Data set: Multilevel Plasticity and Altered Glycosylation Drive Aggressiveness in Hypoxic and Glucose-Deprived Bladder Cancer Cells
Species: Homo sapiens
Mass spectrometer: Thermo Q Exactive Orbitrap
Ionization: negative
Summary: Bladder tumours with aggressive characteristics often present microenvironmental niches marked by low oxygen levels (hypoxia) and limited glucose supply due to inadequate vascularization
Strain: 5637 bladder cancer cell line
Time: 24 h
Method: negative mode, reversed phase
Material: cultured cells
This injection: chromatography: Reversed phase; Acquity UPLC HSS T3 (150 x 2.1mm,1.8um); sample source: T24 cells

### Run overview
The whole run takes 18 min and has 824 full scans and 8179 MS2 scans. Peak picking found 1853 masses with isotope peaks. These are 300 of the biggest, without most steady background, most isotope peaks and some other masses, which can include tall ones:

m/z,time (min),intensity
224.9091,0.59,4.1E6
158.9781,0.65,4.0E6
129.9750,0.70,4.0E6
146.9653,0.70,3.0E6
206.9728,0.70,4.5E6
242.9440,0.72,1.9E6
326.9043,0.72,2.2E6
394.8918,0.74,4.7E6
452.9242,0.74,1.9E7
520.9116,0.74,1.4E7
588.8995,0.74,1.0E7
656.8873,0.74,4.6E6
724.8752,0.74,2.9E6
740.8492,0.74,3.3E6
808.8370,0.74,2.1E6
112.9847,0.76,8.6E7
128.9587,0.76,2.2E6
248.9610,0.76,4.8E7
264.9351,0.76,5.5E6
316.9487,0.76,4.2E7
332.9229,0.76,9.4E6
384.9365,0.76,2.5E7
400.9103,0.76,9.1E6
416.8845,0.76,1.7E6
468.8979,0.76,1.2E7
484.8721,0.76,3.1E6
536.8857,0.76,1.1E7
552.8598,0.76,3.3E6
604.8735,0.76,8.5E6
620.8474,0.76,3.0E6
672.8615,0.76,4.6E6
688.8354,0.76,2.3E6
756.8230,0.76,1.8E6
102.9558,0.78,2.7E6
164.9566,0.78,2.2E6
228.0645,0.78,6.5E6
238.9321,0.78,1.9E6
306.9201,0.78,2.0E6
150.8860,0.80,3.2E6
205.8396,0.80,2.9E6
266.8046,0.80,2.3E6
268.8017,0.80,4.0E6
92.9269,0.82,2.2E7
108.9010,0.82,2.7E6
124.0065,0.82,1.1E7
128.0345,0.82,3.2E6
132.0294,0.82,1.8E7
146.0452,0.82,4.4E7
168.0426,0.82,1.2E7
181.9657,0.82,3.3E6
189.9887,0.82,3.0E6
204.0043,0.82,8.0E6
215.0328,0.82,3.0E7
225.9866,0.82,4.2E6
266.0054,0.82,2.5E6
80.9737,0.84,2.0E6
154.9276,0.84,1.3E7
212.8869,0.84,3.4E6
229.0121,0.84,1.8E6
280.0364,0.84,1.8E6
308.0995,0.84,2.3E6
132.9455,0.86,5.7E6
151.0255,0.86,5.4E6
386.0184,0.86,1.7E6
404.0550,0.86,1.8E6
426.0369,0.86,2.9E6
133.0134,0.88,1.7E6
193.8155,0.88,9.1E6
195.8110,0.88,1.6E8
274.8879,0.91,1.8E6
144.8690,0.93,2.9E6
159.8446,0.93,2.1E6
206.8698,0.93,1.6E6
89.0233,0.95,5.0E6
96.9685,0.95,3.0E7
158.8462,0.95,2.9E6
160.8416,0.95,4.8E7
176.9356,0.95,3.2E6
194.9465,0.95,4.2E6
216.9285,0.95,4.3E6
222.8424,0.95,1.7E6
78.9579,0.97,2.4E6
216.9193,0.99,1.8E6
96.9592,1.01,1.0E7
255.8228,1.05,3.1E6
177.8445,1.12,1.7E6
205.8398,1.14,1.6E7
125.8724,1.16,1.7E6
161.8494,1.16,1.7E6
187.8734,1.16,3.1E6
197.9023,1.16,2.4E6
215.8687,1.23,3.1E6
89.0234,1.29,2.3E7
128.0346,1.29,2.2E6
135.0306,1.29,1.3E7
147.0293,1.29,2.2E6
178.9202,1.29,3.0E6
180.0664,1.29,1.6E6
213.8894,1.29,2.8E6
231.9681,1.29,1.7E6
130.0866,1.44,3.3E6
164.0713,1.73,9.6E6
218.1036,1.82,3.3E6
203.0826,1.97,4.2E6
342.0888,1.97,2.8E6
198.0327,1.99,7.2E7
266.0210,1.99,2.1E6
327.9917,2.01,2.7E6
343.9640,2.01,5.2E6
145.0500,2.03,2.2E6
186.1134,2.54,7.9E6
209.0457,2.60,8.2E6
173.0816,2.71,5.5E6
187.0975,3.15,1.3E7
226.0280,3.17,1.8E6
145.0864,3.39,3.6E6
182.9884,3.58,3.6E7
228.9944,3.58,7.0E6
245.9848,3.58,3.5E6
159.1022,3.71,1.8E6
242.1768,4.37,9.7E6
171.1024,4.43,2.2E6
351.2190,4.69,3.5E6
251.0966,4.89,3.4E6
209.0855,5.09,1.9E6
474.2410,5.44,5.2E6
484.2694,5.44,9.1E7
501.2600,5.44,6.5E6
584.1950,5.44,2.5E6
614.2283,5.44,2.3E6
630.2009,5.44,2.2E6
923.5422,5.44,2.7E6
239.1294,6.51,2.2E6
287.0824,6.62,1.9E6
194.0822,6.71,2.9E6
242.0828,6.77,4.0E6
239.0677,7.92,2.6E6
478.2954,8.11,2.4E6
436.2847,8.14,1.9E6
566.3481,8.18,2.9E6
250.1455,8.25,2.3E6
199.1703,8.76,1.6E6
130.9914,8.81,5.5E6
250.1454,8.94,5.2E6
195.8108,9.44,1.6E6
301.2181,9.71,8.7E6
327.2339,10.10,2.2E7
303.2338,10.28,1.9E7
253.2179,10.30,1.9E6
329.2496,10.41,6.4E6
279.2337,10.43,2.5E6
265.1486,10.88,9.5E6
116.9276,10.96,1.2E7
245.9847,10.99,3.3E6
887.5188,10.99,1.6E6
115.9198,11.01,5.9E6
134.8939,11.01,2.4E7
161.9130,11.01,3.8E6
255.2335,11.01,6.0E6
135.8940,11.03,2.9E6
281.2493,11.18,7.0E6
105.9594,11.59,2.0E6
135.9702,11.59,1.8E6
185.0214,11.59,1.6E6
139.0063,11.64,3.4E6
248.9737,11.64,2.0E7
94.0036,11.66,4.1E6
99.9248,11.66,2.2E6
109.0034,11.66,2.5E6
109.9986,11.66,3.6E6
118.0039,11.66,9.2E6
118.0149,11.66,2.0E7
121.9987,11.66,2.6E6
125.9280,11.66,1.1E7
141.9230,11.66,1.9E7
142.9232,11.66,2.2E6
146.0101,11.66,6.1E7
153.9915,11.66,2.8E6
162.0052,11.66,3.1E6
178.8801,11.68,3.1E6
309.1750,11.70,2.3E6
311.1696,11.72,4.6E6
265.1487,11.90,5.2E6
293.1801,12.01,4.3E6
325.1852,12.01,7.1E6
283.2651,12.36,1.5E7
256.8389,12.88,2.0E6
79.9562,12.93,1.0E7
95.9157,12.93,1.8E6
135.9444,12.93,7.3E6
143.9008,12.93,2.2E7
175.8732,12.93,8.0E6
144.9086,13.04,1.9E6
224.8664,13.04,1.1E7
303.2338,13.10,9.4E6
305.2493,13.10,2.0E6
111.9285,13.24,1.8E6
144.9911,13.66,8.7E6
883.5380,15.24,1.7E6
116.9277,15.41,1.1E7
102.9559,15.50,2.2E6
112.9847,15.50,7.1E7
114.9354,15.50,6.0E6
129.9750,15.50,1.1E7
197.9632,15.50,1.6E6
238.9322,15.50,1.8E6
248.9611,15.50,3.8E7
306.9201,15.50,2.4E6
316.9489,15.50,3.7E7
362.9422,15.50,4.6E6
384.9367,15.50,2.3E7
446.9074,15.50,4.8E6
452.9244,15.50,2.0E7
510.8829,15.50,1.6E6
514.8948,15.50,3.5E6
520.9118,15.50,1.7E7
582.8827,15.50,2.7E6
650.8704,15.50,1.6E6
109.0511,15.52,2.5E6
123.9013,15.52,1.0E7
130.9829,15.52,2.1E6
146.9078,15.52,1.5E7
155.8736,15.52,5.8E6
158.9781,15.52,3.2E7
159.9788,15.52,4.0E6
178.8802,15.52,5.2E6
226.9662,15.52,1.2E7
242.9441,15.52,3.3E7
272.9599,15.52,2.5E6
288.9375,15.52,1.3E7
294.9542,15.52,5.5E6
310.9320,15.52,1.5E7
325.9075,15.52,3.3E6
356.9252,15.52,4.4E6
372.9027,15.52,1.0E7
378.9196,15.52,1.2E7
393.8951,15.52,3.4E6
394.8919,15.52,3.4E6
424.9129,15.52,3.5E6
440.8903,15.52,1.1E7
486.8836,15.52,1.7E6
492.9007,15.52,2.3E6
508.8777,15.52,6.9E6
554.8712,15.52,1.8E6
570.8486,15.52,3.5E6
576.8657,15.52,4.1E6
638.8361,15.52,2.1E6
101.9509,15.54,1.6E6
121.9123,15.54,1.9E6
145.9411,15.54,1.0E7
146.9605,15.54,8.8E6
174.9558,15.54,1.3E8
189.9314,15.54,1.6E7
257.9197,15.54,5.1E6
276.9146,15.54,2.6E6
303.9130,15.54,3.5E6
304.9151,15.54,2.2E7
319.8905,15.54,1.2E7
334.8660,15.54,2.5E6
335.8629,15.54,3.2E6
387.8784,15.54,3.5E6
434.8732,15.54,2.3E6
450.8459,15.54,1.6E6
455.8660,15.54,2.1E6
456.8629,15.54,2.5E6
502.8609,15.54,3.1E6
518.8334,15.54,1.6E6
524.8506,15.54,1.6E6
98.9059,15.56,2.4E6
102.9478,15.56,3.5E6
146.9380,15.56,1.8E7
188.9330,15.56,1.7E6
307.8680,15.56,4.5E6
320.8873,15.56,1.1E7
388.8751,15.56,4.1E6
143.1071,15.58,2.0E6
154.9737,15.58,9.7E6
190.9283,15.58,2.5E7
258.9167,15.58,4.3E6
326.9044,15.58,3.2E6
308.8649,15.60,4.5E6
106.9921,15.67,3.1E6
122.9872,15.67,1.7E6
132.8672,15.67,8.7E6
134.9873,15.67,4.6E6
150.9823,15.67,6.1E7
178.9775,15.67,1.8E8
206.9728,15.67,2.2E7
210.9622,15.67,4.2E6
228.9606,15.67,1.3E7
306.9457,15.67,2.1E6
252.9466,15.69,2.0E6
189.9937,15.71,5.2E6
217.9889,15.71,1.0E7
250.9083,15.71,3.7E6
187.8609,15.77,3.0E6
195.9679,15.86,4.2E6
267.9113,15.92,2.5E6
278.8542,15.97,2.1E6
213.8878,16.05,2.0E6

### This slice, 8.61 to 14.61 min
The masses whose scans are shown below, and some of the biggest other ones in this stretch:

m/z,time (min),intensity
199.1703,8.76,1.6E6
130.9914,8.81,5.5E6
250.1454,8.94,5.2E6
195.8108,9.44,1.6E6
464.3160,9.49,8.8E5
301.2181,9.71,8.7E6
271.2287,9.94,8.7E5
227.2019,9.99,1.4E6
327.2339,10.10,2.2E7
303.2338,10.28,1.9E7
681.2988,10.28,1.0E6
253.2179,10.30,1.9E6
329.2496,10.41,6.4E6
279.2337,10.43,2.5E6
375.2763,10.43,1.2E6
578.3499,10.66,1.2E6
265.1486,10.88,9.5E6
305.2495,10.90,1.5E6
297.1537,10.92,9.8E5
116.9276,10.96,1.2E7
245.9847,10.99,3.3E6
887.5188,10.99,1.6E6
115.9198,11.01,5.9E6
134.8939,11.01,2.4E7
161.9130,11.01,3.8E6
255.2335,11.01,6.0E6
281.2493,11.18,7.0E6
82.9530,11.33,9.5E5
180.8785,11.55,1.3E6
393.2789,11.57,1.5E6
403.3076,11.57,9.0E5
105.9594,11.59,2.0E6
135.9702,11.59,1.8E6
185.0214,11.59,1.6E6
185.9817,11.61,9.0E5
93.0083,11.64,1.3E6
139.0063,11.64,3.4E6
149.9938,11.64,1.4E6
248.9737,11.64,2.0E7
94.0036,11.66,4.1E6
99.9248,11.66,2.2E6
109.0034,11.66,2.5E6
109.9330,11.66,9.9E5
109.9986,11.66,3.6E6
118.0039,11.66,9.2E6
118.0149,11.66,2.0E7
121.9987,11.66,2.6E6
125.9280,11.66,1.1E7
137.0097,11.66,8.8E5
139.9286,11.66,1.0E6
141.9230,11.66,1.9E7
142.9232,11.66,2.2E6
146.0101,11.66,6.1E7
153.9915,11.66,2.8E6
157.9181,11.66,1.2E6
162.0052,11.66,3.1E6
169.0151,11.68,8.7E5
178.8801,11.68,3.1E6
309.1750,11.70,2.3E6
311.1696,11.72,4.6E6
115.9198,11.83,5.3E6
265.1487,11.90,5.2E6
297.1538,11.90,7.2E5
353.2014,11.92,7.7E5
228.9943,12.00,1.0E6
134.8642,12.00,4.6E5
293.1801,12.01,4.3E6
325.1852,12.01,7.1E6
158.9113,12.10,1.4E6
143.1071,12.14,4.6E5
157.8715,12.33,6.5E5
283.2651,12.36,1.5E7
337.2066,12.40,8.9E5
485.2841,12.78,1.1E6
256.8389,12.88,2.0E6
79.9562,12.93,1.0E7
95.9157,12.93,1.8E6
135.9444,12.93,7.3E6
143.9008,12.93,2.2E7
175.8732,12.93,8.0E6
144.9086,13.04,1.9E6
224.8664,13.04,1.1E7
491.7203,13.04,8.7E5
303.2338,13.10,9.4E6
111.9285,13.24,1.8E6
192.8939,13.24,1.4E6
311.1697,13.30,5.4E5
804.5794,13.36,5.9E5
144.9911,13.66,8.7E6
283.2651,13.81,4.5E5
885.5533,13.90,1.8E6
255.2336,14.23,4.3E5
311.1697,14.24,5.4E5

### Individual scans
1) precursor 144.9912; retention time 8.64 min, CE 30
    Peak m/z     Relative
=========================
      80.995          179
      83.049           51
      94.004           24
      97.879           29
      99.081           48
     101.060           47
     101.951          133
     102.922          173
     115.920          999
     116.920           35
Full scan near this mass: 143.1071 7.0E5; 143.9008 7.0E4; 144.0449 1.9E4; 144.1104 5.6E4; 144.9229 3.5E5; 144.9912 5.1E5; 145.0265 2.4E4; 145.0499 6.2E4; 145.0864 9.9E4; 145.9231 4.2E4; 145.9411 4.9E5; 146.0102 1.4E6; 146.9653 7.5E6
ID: Likely inorganic or metal-containing ion. Estimated probability 0.80. The spectrum may be mixed.

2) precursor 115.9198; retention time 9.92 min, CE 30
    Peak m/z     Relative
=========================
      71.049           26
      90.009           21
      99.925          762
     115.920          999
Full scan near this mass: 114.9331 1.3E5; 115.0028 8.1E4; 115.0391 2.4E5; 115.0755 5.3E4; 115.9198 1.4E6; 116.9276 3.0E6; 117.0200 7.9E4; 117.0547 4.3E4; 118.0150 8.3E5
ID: Likely inorganic or metal-containing ion. Estimated probability 0.80.

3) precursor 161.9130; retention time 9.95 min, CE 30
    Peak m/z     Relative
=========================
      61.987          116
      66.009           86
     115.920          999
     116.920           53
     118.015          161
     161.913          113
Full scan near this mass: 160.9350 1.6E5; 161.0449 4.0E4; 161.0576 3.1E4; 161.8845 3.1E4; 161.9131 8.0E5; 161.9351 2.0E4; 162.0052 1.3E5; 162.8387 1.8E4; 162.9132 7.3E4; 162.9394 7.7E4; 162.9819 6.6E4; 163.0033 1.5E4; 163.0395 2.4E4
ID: Likely inorganic or metal-containing ion. Estimated probability 0.80.

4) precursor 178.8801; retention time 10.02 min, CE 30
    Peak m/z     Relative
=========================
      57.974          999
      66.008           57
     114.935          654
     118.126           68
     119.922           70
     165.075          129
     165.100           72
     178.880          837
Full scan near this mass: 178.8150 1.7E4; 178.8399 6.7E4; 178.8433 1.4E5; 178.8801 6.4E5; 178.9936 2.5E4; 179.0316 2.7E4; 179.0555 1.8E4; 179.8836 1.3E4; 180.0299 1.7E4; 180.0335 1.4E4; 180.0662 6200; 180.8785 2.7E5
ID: Likely inorganic or metal-containing ion. This scan alone may not settle the call. Estimated probability 0.72.

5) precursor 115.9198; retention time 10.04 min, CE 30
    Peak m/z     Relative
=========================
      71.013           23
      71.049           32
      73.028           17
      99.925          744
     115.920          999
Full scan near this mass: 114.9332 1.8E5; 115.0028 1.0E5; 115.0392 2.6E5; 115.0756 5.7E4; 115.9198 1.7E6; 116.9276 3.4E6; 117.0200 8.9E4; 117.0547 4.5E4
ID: Likely inorganic or metal-containing ion. This scan alone may not settle the call. Estimated probability 0.75.

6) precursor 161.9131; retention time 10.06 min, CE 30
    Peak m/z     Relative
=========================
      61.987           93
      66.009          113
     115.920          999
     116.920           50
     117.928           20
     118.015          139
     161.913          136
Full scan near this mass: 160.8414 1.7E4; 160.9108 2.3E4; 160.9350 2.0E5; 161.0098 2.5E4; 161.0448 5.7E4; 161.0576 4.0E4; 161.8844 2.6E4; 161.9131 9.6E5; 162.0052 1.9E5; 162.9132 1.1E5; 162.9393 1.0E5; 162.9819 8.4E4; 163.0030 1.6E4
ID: Likely inorganic or metal-containing ion. Estimated probability 0.80.

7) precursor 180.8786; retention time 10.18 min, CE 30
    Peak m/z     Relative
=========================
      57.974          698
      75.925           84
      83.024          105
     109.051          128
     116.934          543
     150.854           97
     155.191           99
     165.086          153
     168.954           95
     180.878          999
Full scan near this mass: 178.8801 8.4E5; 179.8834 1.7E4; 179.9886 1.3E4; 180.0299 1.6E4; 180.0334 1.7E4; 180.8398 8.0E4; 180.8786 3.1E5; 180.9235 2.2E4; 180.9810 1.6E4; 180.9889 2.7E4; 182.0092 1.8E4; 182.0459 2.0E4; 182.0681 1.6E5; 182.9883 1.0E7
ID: Likely inorganic or metal-containing ion. This scan alone may not settle the call. Estimated probability 0.78.

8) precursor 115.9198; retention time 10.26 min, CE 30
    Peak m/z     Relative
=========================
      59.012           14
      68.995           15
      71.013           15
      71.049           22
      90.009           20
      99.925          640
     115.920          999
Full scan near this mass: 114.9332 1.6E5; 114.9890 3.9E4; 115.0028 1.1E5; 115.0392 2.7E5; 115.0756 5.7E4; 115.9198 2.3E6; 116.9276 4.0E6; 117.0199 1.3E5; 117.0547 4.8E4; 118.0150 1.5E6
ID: Likely inorganic or metal-containing ion. Estimated probability 0.80.

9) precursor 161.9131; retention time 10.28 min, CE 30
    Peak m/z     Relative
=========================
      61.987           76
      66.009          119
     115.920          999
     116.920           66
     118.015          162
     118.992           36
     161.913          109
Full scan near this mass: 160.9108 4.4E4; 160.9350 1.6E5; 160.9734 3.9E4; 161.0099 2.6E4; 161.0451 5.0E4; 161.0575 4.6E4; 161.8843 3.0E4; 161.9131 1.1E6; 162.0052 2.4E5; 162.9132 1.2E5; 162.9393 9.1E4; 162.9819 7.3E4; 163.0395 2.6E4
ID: Likely inorganic or metal-containing ion. Estimated probability 0.80.

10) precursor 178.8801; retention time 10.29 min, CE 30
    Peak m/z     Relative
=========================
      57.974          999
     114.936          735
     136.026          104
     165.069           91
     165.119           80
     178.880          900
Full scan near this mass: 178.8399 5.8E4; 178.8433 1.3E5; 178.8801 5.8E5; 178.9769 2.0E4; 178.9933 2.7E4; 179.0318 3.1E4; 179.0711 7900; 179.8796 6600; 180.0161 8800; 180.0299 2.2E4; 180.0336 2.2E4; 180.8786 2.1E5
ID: Likely inorganic or metal-containing ion. Estimated probability 0.80.

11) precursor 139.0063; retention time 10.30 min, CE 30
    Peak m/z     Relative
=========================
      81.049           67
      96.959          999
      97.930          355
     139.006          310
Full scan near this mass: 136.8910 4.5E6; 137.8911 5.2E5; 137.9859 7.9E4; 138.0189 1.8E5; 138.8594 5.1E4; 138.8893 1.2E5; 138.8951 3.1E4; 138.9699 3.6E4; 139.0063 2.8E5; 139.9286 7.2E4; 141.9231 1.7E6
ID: Tentative composition C3H7O4S-. This scan alone may not settle the call. The spectrum may be mixed.

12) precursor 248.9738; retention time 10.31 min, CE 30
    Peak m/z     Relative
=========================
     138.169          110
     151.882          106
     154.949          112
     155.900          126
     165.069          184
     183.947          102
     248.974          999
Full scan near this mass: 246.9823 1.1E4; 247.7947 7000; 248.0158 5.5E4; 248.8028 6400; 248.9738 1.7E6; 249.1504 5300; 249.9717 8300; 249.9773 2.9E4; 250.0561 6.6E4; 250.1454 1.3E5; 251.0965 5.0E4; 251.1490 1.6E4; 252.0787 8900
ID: Likely inorganic or metal-containing ion. Estimated probability 0.65.

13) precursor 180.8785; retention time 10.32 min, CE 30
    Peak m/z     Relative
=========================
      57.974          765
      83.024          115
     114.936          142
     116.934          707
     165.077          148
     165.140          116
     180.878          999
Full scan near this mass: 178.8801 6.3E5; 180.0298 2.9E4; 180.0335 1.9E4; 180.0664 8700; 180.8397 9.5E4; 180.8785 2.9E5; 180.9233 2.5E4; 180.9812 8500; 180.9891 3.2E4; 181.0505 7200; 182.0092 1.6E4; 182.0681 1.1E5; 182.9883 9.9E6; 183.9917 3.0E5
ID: Likely inorganic or metal-containing ion. Estimated probability 0.80.

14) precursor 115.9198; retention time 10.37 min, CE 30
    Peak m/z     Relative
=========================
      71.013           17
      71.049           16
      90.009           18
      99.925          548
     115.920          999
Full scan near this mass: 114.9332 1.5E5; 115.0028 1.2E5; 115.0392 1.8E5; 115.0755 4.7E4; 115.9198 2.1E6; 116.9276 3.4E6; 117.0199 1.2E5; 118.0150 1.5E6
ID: Likely inorganic or metal-containing ion. Estimated probability 0.80.

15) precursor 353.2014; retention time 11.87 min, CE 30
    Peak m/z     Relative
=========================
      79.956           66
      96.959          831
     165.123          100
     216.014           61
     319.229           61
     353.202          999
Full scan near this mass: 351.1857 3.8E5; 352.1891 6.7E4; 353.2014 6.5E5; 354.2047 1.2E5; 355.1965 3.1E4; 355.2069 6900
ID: Ion formula C16H33O6S-; adduct and structure open. Another ion of the same compound would help confirm this.

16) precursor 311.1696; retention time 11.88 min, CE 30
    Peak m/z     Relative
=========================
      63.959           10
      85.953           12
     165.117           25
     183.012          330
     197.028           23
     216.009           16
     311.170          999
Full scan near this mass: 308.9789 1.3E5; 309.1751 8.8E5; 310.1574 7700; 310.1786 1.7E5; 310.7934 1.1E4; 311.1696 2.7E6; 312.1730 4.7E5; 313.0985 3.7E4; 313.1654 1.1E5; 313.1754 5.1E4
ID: Likely formula C17H28O3S ([M-H]-, ion C17H27O3S-). Estimated probability 0.96. Likely class: Benzene and substituted derivatives.
Assigned peaks:
- 183.012: C8H7O3S- (C9H20 lost)
- 197.028: C9H9O3S- (C8H18 lost)
- 311.170: C17H27O3S- (precursor)
Ranked candidates for C17H28O3S [M-H]-:
- 4-undecan-3-ylbenzenesulfonic acid, CCCCCCCCC(CC)c1ccc(S(=O)(=O)O)cc1 (13%)
- 4-undecan-6-ylbenzenesulfonic acid, CCCCCC(CCCCC)c1ccc(S(=O)(=O)O)cc1 (11%)
- C11-LAS, CCCCCCC(CCCC)c1ccc(S(=O)(=O)O)cc1 (7%)
- 4-undecan-2-ylbenzenesulfonic acid, CCCCCCCCCC(C)c1ccc(S(=O)(=O)O)cc1 (7%)
- something else (62%)

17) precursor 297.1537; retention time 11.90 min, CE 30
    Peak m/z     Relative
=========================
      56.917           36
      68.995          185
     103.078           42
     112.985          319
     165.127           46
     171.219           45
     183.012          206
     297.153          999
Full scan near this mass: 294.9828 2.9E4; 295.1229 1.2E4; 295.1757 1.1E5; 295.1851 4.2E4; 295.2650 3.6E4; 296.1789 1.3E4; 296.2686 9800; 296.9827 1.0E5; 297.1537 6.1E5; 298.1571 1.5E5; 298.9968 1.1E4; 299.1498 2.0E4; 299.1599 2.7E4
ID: Tentative composition C16H25O3S-. This spectrum alone may not be enough to confirm it.

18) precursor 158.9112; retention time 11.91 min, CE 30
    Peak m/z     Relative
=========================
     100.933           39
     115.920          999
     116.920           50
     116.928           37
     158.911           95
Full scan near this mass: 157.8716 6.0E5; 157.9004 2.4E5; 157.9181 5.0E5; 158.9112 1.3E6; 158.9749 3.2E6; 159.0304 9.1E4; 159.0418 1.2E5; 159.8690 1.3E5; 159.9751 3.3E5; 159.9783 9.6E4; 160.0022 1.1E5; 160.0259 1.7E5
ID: Likely inorganic or metal-containing ion. Estimated probability 0.80. The spectrum may be mixed.

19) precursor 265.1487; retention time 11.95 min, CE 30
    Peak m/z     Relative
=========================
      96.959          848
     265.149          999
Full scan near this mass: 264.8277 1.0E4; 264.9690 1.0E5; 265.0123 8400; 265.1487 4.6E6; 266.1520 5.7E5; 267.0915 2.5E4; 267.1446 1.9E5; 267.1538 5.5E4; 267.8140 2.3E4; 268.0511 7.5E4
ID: Ion formula C12H25O4S-; adduct and structure open. This scan alone may not settle the call.

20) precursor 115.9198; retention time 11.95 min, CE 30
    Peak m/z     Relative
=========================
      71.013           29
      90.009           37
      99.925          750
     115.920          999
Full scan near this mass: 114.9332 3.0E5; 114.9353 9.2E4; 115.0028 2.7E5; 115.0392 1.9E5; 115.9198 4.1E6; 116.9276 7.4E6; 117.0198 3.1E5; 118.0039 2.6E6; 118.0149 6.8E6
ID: Likely inorganic or metal-containing ion. Estimated probability 0.80.

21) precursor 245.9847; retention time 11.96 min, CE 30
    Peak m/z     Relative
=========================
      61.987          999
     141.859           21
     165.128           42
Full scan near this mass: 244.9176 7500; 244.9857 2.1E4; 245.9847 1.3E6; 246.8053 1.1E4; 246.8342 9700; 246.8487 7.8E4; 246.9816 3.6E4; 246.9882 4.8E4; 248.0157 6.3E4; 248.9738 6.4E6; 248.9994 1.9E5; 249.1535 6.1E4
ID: Likely inorganic or metal-containing ion. This scan alone may not settle the call. Estimated probability 0.78.

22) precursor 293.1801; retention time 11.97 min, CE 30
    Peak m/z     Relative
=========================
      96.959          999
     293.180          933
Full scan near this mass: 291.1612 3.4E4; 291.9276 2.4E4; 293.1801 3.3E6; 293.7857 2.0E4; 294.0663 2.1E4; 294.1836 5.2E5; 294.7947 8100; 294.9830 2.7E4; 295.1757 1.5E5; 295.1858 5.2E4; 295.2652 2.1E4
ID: Ion formula C14H29O4S-; adduct and structure open. This scan alone may not settle the call.

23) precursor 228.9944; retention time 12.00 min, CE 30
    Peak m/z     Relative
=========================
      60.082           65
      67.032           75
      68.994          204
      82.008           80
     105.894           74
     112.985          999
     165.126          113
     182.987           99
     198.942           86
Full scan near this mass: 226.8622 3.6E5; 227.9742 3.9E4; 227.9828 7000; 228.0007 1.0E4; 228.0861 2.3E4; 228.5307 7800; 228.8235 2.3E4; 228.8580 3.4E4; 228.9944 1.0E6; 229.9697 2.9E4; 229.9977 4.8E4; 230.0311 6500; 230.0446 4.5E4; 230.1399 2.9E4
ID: Ion formula C4H3F6O4-; adduct and structure open. This scan alone may not settle the call.

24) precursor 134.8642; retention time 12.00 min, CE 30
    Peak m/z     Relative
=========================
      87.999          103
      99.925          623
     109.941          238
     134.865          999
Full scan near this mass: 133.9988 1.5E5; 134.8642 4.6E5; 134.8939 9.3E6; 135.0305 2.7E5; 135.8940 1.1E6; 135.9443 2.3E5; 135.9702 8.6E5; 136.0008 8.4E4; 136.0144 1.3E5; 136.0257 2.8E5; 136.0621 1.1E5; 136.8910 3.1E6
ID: Likely inorganic or metal-containing ion. This scan alone may not settle the call. Estimated probability 0.78. The spectrum may be mixed.

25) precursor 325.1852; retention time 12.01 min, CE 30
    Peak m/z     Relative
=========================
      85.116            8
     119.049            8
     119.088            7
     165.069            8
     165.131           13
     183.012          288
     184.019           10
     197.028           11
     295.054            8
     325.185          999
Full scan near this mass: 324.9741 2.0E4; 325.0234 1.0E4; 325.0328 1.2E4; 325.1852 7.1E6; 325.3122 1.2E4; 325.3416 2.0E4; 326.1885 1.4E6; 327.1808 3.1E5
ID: Ion formula C18H29O3S-; adduct and structure open. This scan alone may not settle the call.

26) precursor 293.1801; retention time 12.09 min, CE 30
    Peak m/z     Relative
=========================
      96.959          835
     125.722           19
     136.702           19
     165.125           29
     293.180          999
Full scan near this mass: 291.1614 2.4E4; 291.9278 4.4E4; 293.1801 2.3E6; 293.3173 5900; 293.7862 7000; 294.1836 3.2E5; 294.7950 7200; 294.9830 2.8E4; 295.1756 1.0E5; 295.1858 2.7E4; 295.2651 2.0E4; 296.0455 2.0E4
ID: Ion formula C14H29O4S-; adduct and structure open. This scan alone may not settle the call.

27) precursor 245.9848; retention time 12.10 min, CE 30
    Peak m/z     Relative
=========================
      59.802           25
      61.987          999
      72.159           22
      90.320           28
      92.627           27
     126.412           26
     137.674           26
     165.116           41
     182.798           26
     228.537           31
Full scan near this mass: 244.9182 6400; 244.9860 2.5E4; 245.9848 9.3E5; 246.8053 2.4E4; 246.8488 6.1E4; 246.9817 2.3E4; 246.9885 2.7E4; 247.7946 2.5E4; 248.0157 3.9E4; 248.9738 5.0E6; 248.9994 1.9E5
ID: Likely inorganic or metal-containing ion. This scan alone may not settle the call. Estimated probability 0.78.

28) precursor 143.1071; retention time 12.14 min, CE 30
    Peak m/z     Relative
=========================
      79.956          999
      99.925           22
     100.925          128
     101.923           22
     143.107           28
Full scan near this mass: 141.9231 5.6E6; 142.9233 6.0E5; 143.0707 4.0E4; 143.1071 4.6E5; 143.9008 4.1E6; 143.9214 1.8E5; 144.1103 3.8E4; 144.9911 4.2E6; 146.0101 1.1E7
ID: Likely inorganic or metal-containing ion. Estimated probability 0.80. The spectrum may be mixed.

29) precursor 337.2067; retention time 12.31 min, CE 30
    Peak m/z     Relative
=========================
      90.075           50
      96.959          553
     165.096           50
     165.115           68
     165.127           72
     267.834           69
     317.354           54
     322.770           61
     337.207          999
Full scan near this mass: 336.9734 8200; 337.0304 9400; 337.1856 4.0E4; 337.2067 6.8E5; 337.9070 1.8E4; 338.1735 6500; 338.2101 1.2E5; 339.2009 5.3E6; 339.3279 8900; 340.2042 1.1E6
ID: Ion formula C16H33O5S-; adduct and structure open. This scan alone may not settle the call.

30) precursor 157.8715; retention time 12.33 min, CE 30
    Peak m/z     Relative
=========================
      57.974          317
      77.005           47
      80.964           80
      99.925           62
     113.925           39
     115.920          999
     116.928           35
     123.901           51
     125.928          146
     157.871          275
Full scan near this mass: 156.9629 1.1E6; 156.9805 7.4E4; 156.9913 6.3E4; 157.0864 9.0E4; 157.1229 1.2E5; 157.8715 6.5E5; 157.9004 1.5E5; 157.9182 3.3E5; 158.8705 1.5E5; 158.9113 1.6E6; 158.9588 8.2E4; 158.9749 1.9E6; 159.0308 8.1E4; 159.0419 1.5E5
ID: Likely inorganic or metal-containing ion. Estimated probability 0.80. The spectrum may be mixed.

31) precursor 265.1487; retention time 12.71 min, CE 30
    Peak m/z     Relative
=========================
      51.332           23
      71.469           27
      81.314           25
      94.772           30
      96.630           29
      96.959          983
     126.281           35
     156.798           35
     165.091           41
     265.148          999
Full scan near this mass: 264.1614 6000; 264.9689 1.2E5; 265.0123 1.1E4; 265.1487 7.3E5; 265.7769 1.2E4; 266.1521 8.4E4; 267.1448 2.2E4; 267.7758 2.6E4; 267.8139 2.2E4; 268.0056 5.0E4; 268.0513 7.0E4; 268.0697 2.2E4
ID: Ion formula C12H25O4S-; adduct and structure open. This scan alone may not settle the call.

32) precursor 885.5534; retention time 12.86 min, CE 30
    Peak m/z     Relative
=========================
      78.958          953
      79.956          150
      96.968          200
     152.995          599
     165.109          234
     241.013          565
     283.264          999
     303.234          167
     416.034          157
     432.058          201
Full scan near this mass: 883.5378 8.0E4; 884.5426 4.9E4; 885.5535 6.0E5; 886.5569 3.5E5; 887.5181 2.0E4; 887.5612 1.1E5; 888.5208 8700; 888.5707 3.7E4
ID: [M-H]- of PI 18:0_20:4, C47H83O13P (rule-based lipid annotation).
Assigned peaks:
- 241.013: C6H10O8P-
- 283.264: C18H35O2-
- 303.234: C20H31O2-

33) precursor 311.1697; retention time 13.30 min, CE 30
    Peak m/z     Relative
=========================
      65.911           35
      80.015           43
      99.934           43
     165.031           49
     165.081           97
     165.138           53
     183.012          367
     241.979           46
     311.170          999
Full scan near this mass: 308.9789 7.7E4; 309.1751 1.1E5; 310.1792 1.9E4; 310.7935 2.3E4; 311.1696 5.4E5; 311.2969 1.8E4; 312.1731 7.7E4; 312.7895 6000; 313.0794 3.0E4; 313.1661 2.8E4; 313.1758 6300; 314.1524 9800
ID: Ranked ion formulas (unconfirmed): C17H27O3S- 0.10. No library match.

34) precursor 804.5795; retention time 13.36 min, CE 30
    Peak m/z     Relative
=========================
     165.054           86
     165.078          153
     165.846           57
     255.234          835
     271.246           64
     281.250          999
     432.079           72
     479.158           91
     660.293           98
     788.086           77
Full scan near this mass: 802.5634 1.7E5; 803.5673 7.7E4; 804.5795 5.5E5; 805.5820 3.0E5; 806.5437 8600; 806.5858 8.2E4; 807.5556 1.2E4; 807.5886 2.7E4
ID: A weak lead: PC 34:1, C42H82NO8P, [M+HCOO]-. Estimated probability 0.55.
Assigned peaks:
- 165.078: C6H13O5-
- 255.234: C16H31O2-
- 281.250: C18H33O2-

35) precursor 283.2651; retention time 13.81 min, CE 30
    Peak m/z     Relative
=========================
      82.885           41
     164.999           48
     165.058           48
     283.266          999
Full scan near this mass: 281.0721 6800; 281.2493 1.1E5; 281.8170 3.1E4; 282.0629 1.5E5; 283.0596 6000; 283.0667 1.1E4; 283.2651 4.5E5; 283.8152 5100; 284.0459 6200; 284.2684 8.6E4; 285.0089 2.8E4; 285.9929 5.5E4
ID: Tentative composition C18H35O2-.

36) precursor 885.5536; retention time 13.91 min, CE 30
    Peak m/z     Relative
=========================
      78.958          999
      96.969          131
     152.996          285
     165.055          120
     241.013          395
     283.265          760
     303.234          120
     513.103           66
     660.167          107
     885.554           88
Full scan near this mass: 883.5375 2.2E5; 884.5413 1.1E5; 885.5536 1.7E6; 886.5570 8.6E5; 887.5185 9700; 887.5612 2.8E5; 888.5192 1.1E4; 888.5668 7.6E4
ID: PI 18:0_20:4, C47H83O13P, [M-H]-; phosphatidylinositol by its class-specific fragments.
Assigned peaks:
- 152.996: C3H6O5P-
- 241.013: C6H10O8P-
- 283.265: C18H35O2-
- 303.234: C20H31O2-
- 885.554: C47H82O13P- (precursor)

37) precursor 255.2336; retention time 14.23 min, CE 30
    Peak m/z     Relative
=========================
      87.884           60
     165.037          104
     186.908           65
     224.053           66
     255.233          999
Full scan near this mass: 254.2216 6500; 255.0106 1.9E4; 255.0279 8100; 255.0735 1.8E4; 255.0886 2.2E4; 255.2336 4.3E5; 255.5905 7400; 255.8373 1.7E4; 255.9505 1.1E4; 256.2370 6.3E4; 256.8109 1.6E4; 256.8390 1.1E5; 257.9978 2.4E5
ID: Tentative composition C16H31O2-. Possibly formed in the source.

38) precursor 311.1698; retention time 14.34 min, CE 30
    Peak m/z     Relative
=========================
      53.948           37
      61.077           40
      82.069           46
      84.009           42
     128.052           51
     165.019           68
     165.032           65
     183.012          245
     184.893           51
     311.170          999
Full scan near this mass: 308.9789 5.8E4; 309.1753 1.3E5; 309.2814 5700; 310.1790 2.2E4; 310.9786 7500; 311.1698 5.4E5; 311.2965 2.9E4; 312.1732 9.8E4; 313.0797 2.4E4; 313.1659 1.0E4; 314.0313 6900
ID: Ranked ion formulas (unconfirmed): C17H27O3S- 0.08. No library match.

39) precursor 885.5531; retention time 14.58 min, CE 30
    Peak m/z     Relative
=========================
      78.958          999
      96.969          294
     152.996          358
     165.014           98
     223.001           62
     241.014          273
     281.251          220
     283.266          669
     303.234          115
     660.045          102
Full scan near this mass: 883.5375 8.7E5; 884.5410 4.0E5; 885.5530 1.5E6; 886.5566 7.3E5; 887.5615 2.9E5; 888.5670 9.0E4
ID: Level 3: PI 18:0_20:4 | C47H83O13P | [M-H]-.
Assigned peaks:
- 152.996: C3H6O5P-
- 223.001: C6H8O7P-
- 241.014: C6H10O8P-
- 281.251: C18H33O2-
- 283.266: C18H35O2-
- 303.234: C20H31O2-

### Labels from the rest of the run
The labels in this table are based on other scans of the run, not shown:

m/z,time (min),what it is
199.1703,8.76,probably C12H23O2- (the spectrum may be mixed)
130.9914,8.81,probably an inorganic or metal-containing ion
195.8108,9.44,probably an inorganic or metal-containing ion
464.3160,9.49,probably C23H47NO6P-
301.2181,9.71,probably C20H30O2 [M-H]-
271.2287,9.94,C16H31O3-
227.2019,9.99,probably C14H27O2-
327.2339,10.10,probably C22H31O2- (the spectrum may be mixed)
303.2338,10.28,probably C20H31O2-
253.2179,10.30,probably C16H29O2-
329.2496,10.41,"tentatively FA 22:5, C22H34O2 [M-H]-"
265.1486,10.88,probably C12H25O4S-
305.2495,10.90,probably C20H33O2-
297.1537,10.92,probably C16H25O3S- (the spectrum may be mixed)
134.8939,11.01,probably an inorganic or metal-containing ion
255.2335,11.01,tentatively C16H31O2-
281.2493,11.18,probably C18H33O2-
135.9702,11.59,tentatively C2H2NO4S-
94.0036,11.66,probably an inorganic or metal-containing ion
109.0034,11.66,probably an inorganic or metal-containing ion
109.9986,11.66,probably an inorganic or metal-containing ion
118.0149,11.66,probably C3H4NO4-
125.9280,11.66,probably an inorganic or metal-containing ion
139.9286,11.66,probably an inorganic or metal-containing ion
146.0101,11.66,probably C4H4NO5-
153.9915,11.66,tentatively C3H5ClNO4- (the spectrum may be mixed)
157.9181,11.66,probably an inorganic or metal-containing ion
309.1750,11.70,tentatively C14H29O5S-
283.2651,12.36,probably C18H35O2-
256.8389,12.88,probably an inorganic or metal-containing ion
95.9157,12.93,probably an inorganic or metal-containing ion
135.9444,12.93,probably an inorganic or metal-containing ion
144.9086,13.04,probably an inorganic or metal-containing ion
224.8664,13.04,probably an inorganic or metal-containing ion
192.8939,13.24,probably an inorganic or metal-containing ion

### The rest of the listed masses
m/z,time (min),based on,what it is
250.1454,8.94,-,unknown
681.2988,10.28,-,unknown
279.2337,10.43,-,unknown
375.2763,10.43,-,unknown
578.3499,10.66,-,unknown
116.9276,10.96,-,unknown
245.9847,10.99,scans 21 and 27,probably an inorganic or metal-containing ion
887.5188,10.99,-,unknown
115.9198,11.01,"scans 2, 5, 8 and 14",probably an inorganic or metal-containing ion
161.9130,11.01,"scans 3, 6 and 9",probably an inorganic or metal-containing ion
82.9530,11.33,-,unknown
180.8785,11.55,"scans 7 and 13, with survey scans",probably an isotope peak of 178.8801
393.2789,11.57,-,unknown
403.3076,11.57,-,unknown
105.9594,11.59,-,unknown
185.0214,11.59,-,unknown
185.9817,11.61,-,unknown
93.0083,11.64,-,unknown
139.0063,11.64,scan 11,tentatively C3H7O4S- (the spectrum may be mixed)
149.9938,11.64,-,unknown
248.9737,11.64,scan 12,probably an inorganic or metal-containing ion
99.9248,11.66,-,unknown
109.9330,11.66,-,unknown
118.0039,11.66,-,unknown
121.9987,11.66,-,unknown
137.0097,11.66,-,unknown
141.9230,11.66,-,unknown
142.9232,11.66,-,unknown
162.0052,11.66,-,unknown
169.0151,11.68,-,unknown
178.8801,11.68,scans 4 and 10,probably an inorganic or metal-containing ion
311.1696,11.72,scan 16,probably C17H28O3S [M-H]-
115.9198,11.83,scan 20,probably an inorganic or metal-containing ion
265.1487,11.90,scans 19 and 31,probably C12H25O4S-
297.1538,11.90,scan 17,tentatively C16H25O3S-
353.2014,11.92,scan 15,probably C16H33O6S-
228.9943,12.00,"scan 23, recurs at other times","probably C4H3F6O4- (perhaps background, or a peak's tail)"
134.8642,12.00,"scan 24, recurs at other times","probably an inorganic or metal-containing ion (perhaps background, or a peak's tail)"
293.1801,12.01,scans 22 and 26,probably C14H29O4S-
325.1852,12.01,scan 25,probably C18H29O3S-
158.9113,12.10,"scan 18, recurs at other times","probably an inorganic or metal-containing ion (perhaps background, or a peak's tail)"
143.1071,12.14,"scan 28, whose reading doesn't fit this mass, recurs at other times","unknown (perhaps background, or a peak's tail)"
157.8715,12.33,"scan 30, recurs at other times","probably an inorganic or metal-containing ion (perhaps background, or a peak's tail)"
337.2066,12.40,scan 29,probably C16H33O5S-
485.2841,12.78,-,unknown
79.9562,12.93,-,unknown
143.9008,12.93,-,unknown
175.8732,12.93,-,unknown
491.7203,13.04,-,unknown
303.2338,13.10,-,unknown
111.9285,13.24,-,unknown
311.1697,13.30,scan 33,unknown
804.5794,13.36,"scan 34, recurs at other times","tentatively PC 34:1, C42H82NO8P [M+HCOO]- (perhaps background, or a peak's tail)"
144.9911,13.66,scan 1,probably an inorganic or metal-containing ion
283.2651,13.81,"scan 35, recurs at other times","tentatively C18H35O2- (perhaps background, or a peak's tail)"
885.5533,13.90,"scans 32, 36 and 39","PI 18:0_20:4, C47H83O13P [M-H]-"
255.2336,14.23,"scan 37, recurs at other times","tentatively C16H31O2- (perhaps background, or a peak's tail)"
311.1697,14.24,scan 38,unknown